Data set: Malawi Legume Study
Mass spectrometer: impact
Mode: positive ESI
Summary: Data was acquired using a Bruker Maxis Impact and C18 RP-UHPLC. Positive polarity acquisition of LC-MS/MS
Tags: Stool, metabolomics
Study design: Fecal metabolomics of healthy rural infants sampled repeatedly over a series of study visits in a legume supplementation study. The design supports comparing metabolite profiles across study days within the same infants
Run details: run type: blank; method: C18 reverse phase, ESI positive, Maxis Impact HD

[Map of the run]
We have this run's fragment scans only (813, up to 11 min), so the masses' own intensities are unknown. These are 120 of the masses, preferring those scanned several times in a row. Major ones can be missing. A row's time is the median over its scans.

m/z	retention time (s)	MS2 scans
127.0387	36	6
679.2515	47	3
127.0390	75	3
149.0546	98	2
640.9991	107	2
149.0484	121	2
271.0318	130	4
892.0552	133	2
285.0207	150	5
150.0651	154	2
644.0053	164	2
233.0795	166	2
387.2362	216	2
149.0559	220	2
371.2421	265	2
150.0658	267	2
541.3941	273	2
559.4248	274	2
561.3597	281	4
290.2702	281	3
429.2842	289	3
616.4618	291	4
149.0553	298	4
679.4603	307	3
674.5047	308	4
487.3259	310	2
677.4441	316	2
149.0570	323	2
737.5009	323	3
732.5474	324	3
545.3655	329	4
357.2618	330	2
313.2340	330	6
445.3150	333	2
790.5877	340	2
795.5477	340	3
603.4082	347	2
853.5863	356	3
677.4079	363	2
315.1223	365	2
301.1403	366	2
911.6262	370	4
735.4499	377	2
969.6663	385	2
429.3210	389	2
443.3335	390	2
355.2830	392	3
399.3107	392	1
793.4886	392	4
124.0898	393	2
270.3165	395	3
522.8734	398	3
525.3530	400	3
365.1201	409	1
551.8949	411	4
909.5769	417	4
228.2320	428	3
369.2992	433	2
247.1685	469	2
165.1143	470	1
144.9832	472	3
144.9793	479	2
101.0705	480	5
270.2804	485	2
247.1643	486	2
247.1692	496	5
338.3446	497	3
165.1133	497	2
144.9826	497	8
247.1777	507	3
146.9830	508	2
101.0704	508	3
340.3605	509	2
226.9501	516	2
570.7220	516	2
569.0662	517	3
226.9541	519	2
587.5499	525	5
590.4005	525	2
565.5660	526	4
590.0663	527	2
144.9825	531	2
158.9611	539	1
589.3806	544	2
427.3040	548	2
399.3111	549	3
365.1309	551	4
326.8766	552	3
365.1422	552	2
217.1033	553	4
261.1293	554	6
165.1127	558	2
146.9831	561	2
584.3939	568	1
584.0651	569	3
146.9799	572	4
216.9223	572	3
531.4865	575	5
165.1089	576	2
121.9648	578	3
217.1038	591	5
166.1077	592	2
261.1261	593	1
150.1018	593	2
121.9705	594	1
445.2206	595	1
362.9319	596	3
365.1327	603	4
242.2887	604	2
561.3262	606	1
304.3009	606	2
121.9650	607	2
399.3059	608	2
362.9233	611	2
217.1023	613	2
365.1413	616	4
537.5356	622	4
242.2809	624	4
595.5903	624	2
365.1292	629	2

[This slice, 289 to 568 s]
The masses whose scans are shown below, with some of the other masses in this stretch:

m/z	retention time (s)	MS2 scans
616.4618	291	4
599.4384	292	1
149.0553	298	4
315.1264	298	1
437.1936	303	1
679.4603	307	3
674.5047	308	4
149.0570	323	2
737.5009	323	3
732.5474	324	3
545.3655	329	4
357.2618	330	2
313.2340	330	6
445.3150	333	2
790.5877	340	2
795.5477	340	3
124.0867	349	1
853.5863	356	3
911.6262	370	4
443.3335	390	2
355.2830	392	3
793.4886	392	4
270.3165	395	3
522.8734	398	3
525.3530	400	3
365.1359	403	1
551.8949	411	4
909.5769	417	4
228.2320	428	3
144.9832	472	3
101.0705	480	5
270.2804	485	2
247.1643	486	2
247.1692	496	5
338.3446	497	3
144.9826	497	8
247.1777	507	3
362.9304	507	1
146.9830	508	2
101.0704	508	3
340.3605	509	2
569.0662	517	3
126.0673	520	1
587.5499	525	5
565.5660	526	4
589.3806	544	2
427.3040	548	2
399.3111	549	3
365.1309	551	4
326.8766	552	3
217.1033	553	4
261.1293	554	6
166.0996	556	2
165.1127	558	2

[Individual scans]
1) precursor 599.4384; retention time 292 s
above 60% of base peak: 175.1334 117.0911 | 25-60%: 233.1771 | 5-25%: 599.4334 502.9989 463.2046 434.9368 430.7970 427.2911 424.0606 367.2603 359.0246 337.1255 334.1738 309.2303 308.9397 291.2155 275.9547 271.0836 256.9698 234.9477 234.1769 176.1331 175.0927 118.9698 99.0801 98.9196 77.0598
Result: [M+H]+ of C30H62O11; best candidate, uncertain: PPG (10), CC(O)COC(C)COC(C)COC(C)COC(C)COC(C)COC(C)COC(C)COC(C)COC(C)CO. Likely class: Organooxygen compounds.
Peak assignments:
- 77.0598 C3H9O2+
- 99.0801 C6H11O+
- 117.0911 C6H13O2+
- 175.1334 C9H19O3+
- 291.2155 C15H31O5+
- 427.2911 C20H43O9+
- 599.4334 C30H63O11+ precursor
Possible structures for C30H62O11 [M+H]+ (probability):
- PPG (10), CC(O)COC(C)COC(C)COC(C)COC(C)COC(C)COC(C)COC(C)COC(C)COC(C)CO, p=54%
- CC(O)COC(C)COC(C)COC(C)COC(C)COCC(C)OCC(C)OCC(C)OCC(C)OCC(C)O, p=18%
- other, p=28%

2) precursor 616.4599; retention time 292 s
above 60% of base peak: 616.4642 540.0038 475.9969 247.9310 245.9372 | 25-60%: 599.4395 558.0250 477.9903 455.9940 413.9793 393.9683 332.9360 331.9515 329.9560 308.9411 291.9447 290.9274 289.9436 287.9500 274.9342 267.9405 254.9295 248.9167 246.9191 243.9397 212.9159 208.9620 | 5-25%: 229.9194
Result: Appears at about the same time as scan 1, and the two masses fit one molecule, C30H62O11, as [M+H]+ there and [M+NH4]+ here. That would make the ion C30H66NO11+.

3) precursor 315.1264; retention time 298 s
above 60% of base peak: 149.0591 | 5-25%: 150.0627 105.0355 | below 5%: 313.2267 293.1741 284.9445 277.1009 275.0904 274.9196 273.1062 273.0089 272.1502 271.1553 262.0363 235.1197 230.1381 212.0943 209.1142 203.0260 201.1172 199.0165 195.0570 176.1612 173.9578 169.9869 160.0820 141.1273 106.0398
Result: Likely Diethylene glycol dibenzoate, O=C(OCCOCCOC(=O)c1ccccc1)c1ccccc1 (C18H18O5, [M+H]+).
Peak assignments:
- 149.0591 C9H9O2+ (*CCOC(=O)c1ccccc1)
Possible structures for C18H18O5 [M+H]+ (probability):
- Diethylene glycol dibenzoate, O=C(OCCOCCOC(=O)c1ccccc1)c1ccccc1, p=87%
- other, p=13%

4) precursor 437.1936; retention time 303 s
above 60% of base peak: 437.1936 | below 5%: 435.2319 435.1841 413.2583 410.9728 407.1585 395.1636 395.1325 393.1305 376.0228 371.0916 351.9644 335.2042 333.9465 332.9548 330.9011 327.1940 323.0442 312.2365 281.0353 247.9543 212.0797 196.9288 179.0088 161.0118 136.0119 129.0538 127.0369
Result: Best ion formula, uncertain: C24H30NaO6+.

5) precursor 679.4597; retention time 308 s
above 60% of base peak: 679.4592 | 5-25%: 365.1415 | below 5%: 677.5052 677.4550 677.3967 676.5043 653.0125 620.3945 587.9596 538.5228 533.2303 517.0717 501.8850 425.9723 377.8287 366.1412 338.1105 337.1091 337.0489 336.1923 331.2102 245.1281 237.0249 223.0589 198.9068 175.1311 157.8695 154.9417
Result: Likely PPG (11), CC(O)COC(C)COC(C)COC(C)COC(C)COC(C)COC(C)COC(C)COC(C)COC(C)COC(C)CO (C33H68O12, [M+Na]+). This ion alone may not settle the call.
Peak assignments:
- 237.0249 C7H9O9+
- 679.4592 C33H68NaO12+ precursor

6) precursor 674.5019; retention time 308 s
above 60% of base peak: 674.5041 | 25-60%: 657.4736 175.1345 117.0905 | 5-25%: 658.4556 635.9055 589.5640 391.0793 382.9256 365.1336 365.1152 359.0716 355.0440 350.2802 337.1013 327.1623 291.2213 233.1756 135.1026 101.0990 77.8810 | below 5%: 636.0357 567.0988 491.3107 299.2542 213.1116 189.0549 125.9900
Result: Elutes with scan 5, and together they fit one molecule, C33H68O12, as [M+Na]+ there and [M+NH4]+ here. So this ion is probably C33H72NO12+.
Peak assignments:
- 117.0905 C6H13O2+
- 135.1026 C6H15O3+
- 189.0549 C11H9O3+
- 213.1116 C11H17O4+
- 233.1756 C12H25O4+
- 657.4736 C33H69O12+
- 674.5041 C33H72NO12+ precursor

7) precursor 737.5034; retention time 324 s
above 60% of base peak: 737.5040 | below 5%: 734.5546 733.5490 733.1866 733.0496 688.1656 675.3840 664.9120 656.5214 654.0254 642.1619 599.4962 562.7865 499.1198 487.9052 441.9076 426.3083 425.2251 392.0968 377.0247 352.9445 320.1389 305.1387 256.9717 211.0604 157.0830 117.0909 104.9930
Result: Best ion formula, uncertain: C36H74NaO13+. This ion alone may not settle the call.

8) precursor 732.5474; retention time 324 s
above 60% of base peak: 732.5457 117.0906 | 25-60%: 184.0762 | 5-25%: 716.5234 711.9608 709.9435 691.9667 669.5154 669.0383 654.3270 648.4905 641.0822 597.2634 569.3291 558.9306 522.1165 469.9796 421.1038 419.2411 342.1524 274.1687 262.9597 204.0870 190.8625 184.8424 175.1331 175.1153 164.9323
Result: Best ion formula, uncertain: C36H78NO13+. A better scan would help confirm this.

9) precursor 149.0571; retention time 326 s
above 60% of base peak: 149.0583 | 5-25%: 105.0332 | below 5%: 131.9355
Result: Best ion formula, uncertain: C7H10NaO2+. A better scan would help confirm this.

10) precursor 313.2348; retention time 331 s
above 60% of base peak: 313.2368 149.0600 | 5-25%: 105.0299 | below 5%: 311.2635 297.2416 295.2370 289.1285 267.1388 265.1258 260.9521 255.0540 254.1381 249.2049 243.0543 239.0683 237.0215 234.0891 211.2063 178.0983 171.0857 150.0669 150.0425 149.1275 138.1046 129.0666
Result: Best ion formula, uncertain: C18H33O4+. A better scan would help confirm this.
Peak assignments:
- 149.0600 C9H9O2+
- 313.2368 C18H33O4+ precursor

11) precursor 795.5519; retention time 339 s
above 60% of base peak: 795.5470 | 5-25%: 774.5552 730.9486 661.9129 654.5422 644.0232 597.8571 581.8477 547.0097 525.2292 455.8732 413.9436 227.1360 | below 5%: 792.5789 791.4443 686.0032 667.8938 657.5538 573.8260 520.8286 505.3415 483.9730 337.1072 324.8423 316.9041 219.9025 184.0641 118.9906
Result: Best ion formula, uncertain: C39H80NaO14+. This ion alone may not settle the call.

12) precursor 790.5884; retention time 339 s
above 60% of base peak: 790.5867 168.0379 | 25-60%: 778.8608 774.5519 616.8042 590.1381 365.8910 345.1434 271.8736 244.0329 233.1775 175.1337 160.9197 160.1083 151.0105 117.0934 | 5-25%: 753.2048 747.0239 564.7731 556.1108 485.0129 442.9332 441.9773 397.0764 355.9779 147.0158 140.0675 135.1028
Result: Best ion formula, uncertain: C39H84NO14+. This ion alone may not settle the call. Much of the strong signal is not assigned to this ion.

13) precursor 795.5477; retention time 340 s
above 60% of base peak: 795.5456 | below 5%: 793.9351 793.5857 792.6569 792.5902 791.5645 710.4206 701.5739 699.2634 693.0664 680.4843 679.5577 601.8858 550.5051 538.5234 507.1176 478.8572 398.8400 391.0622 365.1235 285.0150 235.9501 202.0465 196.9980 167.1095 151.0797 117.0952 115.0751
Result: Best ion formula, uncertain: C43H81NaO9P+. This ion alone may not settle the call.

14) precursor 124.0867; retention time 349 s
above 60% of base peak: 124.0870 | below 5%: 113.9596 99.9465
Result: Best ion formula, uncertain: C6H10N3+. A better scan would help confirm this.

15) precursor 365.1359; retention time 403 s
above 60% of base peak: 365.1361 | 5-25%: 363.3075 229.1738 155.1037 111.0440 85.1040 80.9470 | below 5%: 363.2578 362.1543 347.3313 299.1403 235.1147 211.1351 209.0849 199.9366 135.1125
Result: The ion is C20H22NaO5+. This ion alone may not settle the call.

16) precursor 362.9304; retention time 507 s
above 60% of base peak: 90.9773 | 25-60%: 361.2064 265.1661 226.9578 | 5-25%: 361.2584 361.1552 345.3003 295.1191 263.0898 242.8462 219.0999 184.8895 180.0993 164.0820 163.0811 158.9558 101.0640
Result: Probably not a sample metabolite as such: salt cluster ion, C2H9O10SNa6+. A better scan would help confirm this.

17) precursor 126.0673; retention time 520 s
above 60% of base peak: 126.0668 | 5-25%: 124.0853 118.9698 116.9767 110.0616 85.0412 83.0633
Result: Best ion formula, uncertain: C5H8N3O+. A better scan would help confirm this.

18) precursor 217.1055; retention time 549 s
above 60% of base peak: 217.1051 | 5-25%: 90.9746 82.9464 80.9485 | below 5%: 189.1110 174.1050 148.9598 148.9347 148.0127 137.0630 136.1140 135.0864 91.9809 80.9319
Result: Reads as inorganic or metal-containing ion.

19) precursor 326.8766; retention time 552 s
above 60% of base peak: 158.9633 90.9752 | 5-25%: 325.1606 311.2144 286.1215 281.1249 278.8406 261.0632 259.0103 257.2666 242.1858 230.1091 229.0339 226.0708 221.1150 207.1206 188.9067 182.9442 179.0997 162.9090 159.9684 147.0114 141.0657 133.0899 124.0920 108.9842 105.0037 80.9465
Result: Probably not a sample metabolite as such: salt cluster ion, C2H6O6Cl2Na4K+. A better scan would help confirm this.

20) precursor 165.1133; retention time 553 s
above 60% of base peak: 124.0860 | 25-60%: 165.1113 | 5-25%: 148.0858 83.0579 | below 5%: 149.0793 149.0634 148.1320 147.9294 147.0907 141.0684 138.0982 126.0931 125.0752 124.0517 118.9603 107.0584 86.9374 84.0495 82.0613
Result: Best ion formula, uncertain: C8H13N4+. A better scan would help confirm this.
Peak assignments:
- 124.0860 C6H10N3+
- 148.0858 C8H10N3+

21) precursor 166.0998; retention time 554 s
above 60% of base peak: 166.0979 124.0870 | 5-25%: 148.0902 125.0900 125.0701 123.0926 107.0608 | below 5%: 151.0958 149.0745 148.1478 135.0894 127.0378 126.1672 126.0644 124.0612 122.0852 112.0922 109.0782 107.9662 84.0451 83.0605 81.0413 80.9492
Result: Mass differences fit H2O to 148.0902. Small ions: 123.0926 C7H11N2+.

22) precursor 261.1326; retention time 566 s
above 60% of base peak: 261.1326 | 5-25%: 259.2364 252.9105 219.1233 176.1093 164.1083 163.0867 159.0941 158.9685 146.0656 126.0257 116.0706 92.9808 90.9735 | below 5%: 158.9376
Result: Mass differences fit C2H2O to 219.1233. Small ions: 164.1083 C10H14NO+, 116.0706 C5H10NO2+.

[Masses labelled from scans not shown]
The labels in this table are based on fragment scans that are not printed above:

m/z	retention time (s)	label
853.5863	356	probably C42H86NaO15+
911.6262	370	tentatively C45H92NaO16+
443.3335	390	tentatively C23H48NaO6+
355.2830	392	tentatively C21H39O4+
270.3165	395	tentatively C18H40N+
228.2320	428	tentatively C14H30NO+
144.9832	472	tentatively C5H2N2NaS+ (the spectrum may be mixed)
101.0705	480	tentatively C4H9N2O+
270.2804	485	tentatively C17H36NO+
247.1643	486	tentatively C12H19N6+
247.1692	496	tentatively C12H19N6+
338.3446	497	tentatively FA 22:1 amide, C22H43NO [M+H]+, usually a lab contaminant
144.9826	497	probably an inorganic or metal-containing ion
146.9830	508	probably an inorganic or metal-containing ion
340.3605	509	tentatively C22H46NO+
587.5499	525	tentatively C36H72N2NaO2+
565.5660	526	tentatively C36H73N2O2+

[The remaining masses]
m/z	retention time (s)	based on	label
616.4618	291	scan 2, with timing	probably [M+NH4]+ of the molecule that gives 599.4384 (tentatively PPG (10)), usually a lab contaminant
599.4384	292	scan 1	tentatively PPG (10), C30H62O11 [M+H]+, usually a lab contaminant
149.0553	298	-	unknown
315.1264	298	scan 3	likely Diethylene glycol dibenzoate, C18H18O5 [M+H]+, usually a lab contaminant
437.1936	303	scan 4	tentatively C24H30NaO6+
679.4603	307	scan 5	likely PPG (11), C33H68O12 [M+Na]+, usually a lab contaminant
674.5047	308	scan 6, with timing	probably [M+NH4]+ of the molecule that gives 679.4603 (likely PPG (11)), usually a lab contaminant
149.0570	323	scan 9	tentatively C7H10NaO2+
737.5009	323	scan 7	tentatively C36H74NaO13+
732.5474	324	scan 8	tentatively C36H78NO13+
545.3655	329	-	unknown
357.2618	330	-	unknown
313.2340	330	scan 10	tentatively C18H33O4+
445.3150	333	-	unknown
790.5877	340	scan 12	tentatively C39H84NO14+ (the spectrum may be mixed)
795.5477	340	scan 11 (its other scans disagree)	tentatively C39H80NaO14+
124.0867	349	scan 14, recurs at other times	tentatively C6H10N3+ (perhaps background, or a peak's tail)
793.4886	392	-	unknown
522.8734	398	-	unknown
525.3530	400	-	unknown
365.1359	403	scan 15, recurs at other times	probably C20H22NaO5+ (perhaps background, or a peak's tail)
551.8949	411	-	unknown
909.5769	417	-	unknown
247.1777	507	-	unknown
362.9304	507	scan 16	probably a salt cluster ion
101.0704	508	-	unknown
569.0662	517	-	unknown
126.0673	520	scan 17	tentatively C5H8N3O+
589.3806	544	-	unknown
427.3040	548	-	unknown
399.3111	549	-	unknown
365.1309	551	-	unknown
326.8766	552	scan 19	probably a salt cluster ion
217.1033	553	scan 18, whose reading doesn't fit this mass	unknown
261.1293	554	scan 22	unknown
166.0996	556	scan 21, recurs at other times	unknown (perhaps background, or a peak's tail)
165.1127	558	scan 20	tentatively C8H13N4+

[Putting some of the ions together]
- At 292 s, 2 masses probably come from one molecule, tentatively PPG (10) (C30H62O11), usually a lab contaminant: 599.4384 [M+H]+ and 616.4618 [M+NH4]+.
- At 307 s, 2 masses probably come from one molecule, likely PPG (11) (C33H68O12), usually a lab contaminant: 679.4603 [M+Na]+ and 674.5047 [M+NH4]+.